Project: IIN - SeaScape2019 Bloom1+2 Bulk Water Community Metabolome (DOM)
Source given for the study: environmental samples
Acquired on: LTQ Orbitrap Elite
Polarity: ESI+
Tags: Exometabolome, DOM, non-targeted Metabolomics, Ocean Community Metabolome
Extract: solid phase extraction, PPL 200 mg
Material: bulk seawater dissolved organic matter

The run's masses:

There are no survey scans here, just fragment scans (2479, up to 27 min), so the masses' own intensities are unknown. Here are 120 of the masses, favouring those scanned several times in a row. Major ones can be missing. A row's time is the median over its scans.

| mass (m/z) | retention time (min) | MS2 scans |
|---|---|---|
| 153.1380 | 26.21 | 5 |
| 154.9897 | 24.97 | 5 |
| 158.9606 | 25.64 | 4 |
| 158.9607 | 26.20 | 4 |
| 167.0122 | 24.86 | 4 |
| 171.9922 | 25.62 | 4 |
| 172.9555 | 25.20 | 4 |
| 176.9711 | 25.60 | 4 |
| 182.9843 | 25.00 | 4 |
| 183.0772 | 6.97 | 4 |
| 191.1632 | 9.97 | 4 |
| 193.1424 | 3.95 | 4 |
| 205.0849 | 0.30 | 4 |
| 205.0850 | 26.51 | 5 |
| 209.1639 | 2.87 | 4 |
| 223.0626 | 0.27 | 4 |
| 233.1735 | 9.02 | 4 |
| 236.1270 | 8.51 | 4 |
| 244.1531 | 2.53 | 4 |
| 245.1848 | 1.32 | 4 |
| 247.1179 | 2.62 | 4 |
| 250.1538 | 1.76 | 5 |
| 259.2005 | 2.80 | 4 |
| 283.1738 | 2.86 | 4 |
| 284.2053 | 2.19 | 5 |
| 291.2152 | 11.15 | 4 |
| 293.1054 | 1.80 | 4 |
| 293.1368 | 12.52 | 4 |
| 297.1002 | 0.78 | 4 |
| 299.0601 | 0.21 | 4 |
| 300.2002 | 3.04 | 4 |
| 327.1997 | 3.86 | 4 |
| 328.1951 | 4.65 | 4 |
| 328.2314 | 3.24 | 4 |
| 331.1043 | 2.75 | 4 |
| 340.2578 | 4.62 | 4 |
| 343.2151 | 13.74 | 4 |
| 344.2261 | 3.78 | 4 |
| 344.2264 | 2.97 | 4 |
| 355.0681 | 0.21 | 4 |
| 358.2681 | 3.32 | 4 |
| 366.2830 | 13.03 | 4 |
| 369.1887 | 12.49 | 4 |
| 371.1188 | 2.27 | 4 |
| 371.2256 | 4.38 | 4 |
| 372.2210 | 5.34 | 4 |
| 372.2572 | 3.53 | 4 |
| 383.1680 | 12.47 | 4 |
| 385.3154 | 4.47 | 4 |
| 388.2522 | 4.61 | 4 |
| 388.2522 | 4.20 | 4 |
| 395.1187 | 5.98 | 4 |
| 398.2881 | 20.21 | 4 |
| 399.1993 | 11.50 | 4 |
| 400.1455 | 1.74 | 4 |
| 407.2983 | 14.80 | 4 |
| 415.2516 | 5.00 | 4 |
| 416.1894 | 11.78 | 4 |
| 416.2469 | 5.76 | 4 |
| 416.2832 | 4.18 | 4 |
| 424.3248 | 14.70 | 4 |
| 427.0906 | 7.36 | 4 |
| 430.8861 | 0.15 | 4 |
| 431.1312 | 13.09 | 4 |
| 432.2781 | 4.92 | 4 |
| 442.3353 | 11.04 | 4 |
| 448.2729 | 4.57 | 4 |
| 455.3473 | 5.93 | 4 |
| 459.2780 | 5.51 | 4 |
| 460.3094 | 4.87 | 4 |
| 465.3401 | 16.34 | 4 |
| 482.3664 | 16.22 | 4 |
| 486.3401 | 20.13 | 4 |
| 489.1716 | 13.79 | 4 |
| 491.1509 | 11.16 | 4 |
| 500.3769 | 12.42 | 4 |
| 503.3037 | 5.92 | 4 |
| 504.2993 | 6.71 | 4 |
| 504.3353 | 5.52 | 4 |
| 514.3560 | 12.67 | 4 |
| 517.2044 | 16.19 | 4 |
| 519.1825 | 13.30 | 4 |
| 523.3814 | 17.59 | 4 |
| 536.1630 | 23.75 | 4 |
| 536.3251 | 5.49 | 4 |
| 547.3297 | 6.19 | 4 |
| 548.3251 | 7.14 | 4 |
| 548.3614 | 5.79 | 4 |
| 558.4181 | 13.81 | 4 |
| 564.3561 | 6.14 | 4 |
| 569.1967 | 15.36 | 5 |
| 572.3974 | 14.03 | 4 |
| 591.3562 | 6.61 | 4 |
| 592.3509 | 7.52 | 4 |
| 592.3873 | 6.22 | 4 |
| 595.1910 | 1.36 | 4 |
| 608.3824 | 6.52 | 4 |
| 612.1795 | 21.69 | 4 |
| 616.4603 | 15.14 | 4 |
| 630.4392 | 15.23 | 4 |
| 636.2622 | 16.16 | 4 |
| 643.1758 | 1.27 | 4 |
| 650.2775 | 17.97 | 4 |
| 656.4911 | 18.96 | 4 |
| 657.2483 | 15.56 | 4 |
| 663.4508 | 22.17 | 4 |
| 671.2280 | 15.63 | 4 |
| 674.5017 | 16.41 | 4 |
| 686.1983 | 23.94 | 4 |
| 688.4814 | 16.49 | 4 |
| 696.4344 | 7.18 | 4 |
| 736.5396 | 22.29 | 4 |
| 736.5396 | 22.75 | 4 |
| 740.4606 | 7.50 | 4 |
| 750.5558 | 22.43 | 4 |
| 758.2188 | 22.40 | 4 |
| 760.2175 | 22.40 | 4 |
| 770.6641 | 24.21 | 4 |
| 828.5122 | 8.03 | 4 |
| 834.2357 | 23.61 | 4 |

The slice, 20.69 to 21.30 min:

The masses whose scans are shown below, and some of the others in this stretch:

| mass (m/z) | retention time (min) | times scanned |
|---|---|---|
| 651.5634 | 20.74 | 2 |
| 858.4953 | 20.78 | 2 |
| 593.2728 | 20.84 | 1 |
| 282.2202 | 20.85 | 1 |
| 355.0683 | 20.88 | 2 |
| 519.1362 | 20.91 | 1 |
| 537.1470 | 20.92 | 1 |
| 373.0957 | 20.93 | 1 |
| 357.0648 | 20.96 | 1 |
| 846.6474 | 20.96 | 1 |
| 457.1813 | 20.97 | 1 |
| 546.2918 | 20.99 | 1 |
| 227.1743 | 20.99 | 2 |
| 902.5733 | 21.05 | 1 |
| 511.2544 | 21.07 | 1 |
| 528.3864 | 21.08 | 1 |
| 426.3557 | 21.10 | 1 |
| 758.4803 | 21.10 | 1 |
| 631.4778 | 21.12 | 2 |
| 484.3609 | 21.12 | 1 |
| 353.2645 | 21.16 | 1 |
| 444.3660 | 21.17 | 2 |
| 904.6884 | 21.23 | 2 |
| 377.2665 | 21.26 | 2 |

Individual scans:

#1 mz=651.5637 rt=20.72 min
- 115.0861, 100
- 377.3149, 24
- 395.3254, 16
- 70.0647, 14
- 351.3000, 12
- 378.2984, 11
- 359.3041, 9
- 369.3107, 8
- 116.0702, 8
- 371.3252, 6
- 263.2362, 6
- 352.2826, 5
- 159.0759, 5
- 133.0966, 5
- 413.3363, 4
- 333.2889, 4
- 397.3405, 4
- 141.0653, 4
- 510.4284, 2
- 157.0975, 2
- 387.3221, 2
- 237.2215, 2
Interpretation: Ion C39H75N2O5+, likely [M+H]+ of C39H74N2O5; structure open. Class: Carboxylic acids and derivatives.
Peak formulas, by exact mass: 70.0647 = C4H8N+ | 115.0861 = C5H11N2O+ | 116.0702 = C5H10NO2+ | 133.0966 = C5H13N2O2+ | 159.0759 = C6H11N2O3+ | 263.2362 = C18H31O+ | 351.3000 = C21H39N2O2+ | 352.2826 = C21H38NO3+ | 369.3107 = C21H41N2O3+ | 371.3252 = C21H43N2O3+ | 377.3149 = C23H41N2O2+ | 378.2984 = C23H40NO3+ | 395.3254 = C23H43N2O3+ | 413.3363 = C23H45N2O4+
Ranked candidates for C39H74N2O5 [M+H]+: CCCCCCC=CCCCCCCCC(CC(=O)NC(CCCN)C(=O)O)OC(=O)CCCCCCCCCCCCCCC (in silico), p=0.13 | CCCCCCCCC=CC(CCCCCCC(=O)NC(CCCN)C(=O)O)OC(=O)CCCCCCCCCCCCCCC, p=0.06 | not listed, p=0.81

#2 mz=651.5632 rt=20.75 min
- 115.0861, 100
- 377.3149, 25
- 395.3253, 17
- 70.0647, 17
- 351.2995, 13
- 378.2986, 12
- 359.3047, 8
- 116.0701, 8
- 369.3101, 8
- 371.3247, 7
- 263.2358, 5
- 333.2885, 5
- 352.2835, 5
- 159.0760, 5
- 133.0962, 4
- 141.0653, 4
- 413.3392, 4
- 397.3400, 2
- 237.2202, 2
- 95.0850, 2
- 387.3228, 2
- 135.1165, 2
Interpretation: Ion C39H75N2O5+, likely [M+H]+ of C39H74N2O5; structure open.
Peak formulas, by exact mass: 70.0647 = C4H8N+ | 115.0861 = C5H11N2O+ | 116.0701 = C5H10NO2+ | 133.0962 = C5H13N2O2+ | 159.0760 = C6H11N2O3+ | 263.2358 = C18H31O+ | 333.2885 = C21H37N2O+ | 351.2995 = C21H39N2O2+ | 352.2835 = C21H38NO3+ | 369.3101 = C21H41N2O3+ | 371.3247 = C21H43N2O3+ | 377.3149 = C23H41N2O2+ | 378.2986 = C23H40NO3+ | 395.3253 = C23H43N2O3+
Ranked candidates for C39H74N2O5 [M+H]+: CCCCCCC=CCCCCCCCC(CC(=O)NC(CCCN)C(=O)O)OC(=O)CCCCCCCCCCCCCCC (in silico), p=0.13 | CCCCCCCCC=CC(CCCCCCC(=O)NC(CCCN)C(=O)O)OC(=O)CCCCCCCCCCCCCCC, p=0.06 | not listed, p=0.81

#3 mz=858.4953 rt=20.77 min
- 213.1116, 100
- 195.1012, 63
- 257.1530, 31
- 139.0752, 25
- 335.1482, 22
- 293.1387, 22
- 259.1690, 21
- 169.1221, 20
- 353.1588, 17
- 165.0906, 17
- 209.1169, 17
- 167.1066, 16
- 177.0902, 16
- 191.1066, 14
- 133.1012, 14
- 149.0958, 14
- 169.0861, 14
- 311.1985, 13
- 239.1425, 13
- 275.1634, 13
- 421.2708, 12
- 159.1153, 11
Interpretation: Composition C47H72NO13+; not identified further.
Peak formulas, by exact mass: 133.1012 = C10H13+ | 139.0752 = C8H11O2+ | 149.0958 = C10H13O+ | 165.0906 = C10H13O2+ | 167.1066 = C10H15O2+ | 169.0861 = C9H13O3+ | 169.1221 = C10H17O2+ | 177.0902 = C11H13O2+ | 191.1066 = C12H15O2+ | 195.1012 = C11H15O3+ | 209.1169 = C12H17O3+ | 213.1116 = C11H17O4+ | 239.1425 = C17H19O+ | 257.1530 = C17H21O2+ | 259.1690 = C17H23O2+ | 275.1634 = C17H23O3+ | 335.1482 = C18H23O6+ | 353.1588 = C18H25O7+

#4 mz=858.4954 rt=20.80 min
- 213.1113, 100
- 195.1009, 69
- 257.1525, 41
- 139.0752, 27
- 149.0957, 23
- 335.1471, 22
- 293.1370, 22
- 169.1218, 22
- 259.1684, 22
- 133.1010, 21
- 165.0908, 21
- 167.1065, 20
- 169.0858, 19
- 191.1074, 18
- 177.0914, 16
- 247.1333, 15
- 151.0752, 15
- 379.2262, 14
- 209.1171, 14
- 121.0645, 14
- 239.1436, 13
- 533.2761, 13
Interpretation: Composition C47H72NO13+; not identified further.
Peak formulas, by exact mass: 121.0645 = C8H9O+ | 133.1010 = C10H13+ | 139.0752 = C8H11O2+ | 149.0957 = C10H13O+ | 151.0752 = C9H11O2+ | 165.0908 = C10H13O2+ | 167.1065 = C10H15O2+ | 169.0858 = C9H13O3+ | 169.1218 = C10H17O2+ | 177.0914 = C11H13O2+ | 195.1009 = C11H15O3+ | 209.1171 = C12H17O3+ | 213.1113 = C11H17O4+ | 257.1525 = C17H21O2+ | 259.1684 = C17H23O2+ | 293.1370 = C16H21O5+ | 335.1471 = C18H23O6+ | 379.2262 = C25H31O3+ | 533.2761 = C32H39NO6+•

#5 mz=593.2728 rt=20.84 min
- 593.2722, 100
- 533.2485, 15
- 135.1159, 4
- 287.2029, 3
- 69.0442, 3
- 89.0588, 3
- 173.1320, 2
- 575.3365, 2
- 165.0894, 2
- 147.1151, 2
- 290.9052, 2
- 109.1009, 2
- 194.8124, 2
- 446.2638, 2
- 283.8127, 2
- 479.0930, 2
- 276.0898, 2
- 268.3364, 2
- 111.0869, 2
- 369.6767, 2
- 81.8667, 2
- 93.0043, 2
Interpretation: Small ions: 173.1320 C13H17+, 109.1009 C8H13+, 69.0442 C3H5N2+.

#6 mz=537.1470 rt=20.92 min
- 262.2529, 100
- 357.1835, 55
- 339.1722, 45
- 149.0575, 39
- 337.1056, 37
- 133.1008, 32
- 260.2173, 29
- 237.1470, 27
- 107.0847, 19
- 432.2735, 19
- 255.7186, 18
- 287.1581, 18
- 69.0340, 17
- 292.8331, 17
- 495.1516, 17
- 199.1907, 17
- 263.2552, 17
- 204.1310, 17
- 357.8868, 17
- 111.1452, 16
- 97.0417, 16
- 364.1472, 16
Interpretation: Small ions: 133.1008 C10H13+, 107.0847 C8H11+.

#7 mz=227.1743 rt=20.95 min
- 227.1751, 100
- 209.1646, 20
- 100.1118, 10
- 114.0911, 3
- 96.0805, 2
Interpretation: Ion C12H23N2O2+, likely [M+H]+ of C12H22N2O2; structure open.
Peak formulas, by exact mass: 96.0805 = C6H10N+ | 100.1118 = C6H14N+ | 114.0911 = C6H12NO+ | 209.1646 = C12H21N2O+ | 227.1751 = C12H23N2O2+ (precursor)
Ranked candidates for C12H22N2O2 [M+H]+: 1,8-diazacyclotetradeca-7,14-diene-7,14-diol, OC1=NCCCCCC(O)=NCCCCC1, p=0.41 | 1,8-diazacyclotetradecane-2,7-dione, O=C1CCCCC(=O)NCCCCCCN1, p=0.11 | 6-(3,4,5,6-tetrahydro-2H-azepin-7-ylamino)hexanoic acid, O=C(O)CCCCCNC1=NCCCCC1, p=0.06 | not listed, p=0.42

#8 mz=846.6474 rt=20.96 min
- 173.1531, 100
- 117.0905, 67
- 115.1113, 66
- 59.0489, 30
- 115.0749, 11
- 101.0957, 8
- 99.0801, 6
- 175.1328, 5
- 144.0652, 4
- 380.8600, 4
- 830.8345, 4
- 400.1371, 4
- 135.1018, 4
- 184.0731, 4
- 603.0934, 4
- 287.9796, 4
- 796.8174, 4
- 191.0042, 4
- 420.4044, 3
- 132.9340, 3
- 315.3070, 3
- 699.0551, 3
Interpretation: Ion C43H92NO14+, likely [M+NH4]+ of C43H88O14; structure open.
Peak formulas, by exact mass: 59.0489 = C3H7O+ | 99.0801 = C6H11O+ | 101.0957 = C6H13O+ | 115.0749 = C6H11O2+ | 115.1113 = C7H15O+ | 117.0905 = C6H13O2+ | 173.1531 = C10H21O2+ | 175.1328 = C9H19O3+
Ranked candidates for C43H88O14 [M+NH4]+: CCCCOCC(C)OCC(C)OCC(C)OCC(C)OCC(C)OCC(C)OCC(C)OCC(C)OCC(C)OCC(C)OCC(C)OCC(C)OCC(C)O (in silico), p=0.17 | CCCCOC(C)COC(C)COC(C)COC(C)COC(C)COC(C)COC(C)COC(C)COC(C)COC(C)COC(C)COC(C)COC(C)CO, p=0.09 | not listed, p=0.74

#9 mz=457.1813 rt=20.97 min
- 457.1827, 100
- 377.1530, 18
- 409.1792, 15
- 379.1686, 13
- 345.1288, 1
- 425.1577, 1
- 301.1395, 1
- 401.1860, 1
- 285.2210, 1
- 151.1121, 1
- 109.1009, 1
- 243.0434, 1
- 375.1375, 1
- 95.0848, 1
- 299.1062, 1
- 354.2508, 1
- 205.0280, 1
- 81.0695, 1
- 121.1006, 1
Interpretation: Precursor loses CH4S to 409.1792.

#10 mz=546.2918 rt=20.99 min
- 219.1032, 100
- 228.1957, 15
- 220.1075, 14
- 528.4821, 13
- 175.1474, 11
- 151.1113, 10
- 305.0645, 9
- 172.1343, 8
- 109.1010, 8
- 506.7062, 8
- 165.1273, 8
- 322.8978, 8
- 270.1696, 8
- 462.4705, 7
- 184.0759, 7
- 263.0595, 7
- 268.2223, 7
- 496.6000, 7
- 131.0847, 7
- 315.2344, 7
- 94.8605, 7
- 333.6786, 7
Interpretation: Small ions: 165.1273 C11H17O+, 151.1113 C10H15O+, 131.0847 C10H11+, 109.1010 C8H13+.

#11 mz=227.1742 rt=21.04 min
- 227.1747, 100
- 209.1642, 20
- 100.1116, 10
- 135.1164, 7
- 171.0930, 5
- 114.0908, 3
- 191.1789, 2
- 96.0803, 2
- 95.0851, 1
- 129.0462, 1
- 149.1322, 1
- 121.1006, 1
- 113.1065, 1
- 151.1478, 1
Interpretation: Composition C12H23N2O2+; not identified further.
Peak formulas, by exact mass: 95.0851 = C7H11+ | 96.0803 = C6H10N+ | 100.1116 = C6H14N+ | 114.0908 = C6H12NO+ | 135.1164 = C10H15+ | 209.1642 = C12H21N2O+ | 227.1747 = C12H23N2O2+ (precursor)

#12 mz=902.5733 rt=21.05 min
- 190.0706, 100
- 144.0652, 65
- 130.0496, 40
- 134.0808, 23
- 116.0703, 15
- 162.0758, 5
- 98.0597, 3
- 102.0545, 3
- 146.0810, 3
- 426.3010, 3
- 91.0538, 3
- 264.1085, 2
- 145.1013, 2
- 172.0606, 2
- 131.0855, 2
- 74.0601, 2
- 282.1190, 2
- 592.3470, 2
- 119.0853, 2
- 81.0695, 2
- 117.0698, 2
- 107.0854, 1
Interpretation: Small ions: 144.0652 C6H10NO3+, 134.0808 C5H12NO3+, 130.0496 C5H8NO3+, 116.0703 C5H10NO2+.

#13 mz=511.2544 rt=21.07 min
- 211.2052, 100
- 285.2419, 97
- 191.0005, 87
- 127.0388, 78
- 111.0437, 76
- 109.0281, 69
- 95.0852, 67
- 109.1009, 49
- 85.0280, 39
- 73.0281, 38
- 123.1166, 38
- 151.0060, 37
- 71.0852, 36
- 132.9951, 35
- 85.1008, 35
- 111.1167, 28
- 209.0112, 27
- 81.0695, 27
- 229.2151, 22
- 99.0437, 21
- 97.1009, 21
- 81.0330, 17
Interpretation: Tentatively the lipid SQMG 14:0 (C23H44O11S, [M+H-H2O]+).
Peak formulas, by exact mass: 71.0852 = C5H11+ | 73.0281 = C3H5O2+ | 81.0330 = C5H5O+ | 81.0695 = C6H9+ | 85.0280 = C4H5O2+ | 85.1008 = C6H13+ | 95.0852 = C7H11+ | 97.1009 = C7H13+ | 99.0437 = C5H7O2+ | 109.0281 = C6H5O2+ | 109.1009 = C8H13+ | 111.0437 = C6H7O2+ | 111.1167 = C8H15+ | 123.1166 = C9H15+ | 127.0388 = C6H7O3+ | 132.9951 = C4H5O3S+ | 151.0060 = C4H7O4S+ | 191.0005 = C6H7O5S+ | 209.0112 = C6H9O6S+ | 211.2052 = C14H27O+ | 229.2151 = C14H29O2+ | 285.2419 = C17H33O3+

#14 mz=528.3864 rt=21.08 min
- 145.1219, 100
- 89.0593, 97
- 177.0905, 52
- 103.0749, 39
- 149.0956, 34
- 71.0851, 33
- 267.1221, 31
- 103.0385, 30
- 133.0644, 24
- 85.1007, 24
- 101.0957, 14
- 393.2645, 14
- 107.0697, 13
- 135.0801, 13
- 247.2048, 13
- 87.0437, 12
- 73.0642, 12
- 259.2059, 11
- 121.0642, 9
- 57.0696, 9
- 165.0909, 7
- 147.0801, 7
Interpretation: Ranked ion formulas (unconfirmed): C29H54NO7+, score 0.79. If C29H54NO7+: assigned ions: 267.1221 C14H19O5+, 247.2048 C17H27O+, 177.0905 C11H13O2+, 165.0909 C10H13O2+, 149.0956 C10H13O+, 147.0801 C10H11O+, 145.1219 C8H17O2+, 135.0801 C9H11O+, 133.0644 C9H9O+, 121.0642 C8H9O+, 107.0697 C4H11O3+, 103.0749 C5H11O2+, 103.0385 C4H7O3+, 101.0957 C6H13O+, 87.0437 C4H7O2+, 85.1007 C6H13+, 73.0642 C4H9O+, 71.0851 C5H11+, 57.0696 C4H9+.

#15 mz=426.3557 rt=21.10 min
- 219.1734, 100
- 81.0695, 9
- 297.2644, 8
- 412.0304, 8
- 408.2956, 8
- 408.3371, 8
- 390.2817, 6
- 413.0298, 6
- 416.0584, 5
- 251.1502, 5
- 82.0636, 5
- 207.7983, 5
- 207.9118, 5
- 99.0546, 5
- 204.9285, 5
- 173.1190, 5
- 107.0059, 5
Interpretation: Best ion formula, uncertain: C25H48NO4+.
Peak formulas, by exact mass: 81.0695 = C6H9+ | 219.1734 = C15H23O+
Ranked candidates for C25H44O4 [M+NH4]+: CC(O)CCCCCC(O)C(C)OC1CCC2=CC(=O)C(C(C)C)CC2(C)C1C, p=0.17 | CC(O)CCCCCC(O)C(C)OC1CC=C2CC(=O)C(C(C)C)CC2(C)C1C, p=0.13 | not listed, p=0.70

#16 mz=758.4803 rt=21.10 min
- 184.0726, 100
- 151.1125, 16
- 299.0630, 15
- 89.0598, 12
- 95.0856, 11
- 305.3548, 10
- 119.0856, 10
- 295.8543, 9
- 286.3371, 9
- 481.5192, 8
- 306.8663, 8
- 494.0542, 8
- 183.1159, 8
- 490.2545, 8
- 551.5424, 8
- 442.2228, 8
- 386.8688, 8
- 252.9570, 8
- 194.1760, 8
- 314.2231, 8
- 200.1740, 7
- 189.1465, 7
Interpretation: Small ions: 119.0856 C9H11+, 95.0856 C7H11+, 89.0598 C4H9O2+.

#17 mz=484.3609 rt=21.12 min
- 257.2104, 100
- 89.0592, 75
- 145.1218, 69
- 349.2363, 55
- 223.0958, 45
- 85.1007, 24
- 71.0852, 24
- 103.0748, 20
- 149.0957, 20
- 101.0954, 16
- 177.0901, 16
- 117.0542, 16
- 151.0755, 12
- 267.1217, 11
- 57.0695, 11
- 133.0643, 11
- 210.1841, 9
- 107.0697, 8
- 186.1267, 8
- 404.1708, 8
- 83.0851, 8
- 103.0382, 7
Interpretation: Ranked ion formulas (unconfirmed): C27H50NO6+, score 0.81. If C27H50NO6+: fragments: 257.2104 C15H29O3+, 223.0958 C12H15O4+, 210.1841 C13H24NO+, 186.1267 C13H16N+, 177.0901 C11H13O2+, 151.0755 C9H11O2+, 149.0957 C10H13O+, 145.1218 C8H17O2+, 133.0643 C9H9O+, 117.0542 C5H9O3+, 107.0697 C4H11O3+, 103.0748 C5H11O2+, 103.0382 C4H7O3+, 101.0954 C6H13O+, 85.1007 C6H13+, 83.0851 C6H11+, 71.0852 C5H11+, 57.0695 C4H9+.

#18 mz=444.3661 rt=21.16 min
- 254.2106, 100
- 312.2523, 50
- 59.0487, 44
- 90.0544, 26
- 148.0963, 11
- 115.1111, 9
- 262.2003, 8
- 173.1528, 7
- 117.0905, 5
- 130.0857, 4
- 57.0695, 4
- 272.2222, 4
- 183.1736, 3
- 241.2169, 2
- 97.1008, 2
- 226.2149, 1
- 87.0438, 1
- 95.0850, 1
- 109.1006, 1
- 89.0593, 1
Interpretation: Composition C25H50NO5+; not identified further.
Peak formulas, by exact mass: 59.0487 = C3H7O+ | 90.0544 = C3H8NO2+ | 115.1111 = C7H15O+ | 117.0905 = C6H13O2+ | 130.0857 = C6H12NO2+ | 148.0963 = C6H14NO3+ | 173.1528 = C10H21O2+ | 254.2106 = C15H28NO2+ | 262.2003 = C13H28NO4+ | 312.2523 = C18H34NO3+

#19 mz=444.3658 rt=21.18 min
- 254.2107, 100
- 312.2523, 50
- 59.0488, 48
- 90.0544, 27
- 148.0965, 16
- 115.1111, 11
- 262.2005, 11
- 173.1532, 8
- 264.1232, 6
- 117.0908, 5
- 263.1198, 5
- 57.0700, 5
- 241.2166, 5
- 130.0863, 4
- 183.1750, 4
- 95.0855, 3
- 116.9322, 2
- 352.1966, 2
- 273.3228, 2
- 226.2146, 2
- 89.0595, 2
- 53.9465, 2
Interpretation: Ion C25H50NO5+, likely [M+H]+ of C25H49NO5; structure open.
Peak formulas, by exact mass: 57.0700 = C4H9+ | 59.0488 = C3H7O+ | 90.0544 = C3H8NO2+ | 115.1111 = C7H15O+ | 117.0908 = C6H13O2+ | 130.0863 = C6H12NO2+ | 148.0965 = C6H14NO3+ | 173.1532 = C10H21O2+ | 254.2107 = C15H28NO2+ | 262.2005 = C13H28NO4+ | 312.2523 = C18H34NO3+

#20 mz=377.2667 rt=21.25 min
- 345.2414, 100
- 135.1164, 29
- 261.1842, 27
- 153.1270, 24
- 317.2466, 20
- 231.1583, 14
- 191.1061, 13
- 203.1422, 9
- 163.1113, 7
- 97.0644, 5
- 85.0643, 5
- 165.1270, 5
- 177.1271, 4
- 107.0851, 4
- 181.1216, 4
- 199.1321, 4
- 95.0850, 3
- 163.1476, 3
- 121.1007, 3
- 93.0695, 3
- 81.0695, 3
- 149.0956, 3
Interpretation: Composition C23H37O4+; not identified further.
Peak formulas, by exact mass: 85.0643 = C5H9O+ | 97.0644 = C6H9O+ | 107.0851 = C8H11+ | 135.1164 = C10H15+ | 153.1270 = C10H17O+ | 163.1113 = C11H15O+ | 165.1270 = C11H17O+ | 177.1271 = C12H17O+ | 191.1061 = C12H15O2+ | 203.1422 = C14H19O+ | 231.1583 = C12H23O4+ | 261.1842 = C17H25O2+ | 317.2466 = C21H33O2+ | 345.2414 = C22H33O3+

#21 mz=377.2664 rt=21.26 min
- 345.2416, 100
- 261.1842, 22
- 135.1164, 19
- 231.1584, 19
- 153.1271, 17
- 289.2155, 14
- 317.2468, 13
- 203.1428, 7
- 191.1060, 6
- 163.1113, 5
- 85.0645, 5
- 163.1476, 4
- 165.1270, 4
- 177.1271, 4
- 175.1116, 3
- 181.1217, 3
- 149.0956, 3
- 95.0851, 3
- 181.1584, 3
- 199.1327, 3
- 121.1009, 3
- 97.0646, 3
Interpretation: Composition C23H37O4+; not identified further.
Peak formulas, by exact mass: 85.0645 = C5H9O+ | 135.1164 = C10H15+ | 153.1271 = C10H17O+ | 163.1113 = C11H15O+ | 163.1476 = C12H19+ | 165.1270 = C11H17O+ | 177.1271 = C12H17O+ | 191.1060 = C12H15O2+ | 203.1428 = C14H19O+ | 231.1584 = C12H23O4+ | 261.1842 = C17H25O2+ | 289.2155 = C19H29O2+ | 317.2468 = C21H33O2+ | 345.2416 = C22H33O3+

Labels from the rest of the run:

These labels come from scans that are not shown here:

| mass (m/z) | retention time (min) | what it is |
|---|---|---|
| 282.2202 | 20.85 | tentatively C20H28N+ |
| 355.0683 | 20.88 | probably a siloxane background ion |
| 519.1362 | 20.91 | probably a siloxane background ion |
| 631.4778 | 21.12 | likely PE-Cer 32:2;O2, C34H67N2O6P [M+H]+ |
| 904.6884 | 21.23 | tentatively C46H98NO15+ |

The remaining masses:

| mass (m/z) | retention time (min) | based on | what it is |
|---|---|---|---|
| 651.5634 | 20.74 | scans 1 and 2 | probably C39H74N2O5 [M+H]+ |
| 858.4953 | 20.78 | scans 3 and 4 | C47H72NO13+ |
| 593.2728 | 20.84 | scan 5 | unassigned |
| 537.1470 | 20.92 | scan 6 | unassigned |
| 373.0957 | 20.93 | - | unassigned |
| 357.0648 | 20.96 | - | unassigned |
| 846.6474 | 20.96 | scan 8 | probably C43H88O14 [M+NH4]+ |
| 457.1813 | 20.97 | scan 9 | unassigned |
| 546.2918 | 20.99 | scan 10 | unassigned |
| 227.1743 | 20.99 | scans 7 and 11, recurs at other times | probably C12H22N2O2 [M+H]+ (perhaps background, or a peak's tail) |
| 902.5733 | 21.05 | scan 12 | unassigned |
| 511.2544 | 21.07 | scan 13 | tentatively SQMG 14:0, C23H44O11S [M+H-H2O]+ |
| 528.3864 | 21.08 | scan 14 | unassigned |
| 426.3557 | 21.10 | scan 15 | tentatively C25H48NO4+ |
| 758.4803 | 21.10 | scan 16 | unassigned |
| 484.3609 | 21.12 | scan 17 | unassigned |
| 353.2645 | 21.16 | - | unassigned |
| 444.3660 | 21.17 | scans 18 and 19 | probably C25H49NO5 [M+H]+ |
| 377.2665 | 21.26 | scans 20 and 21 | C23H37O4+ |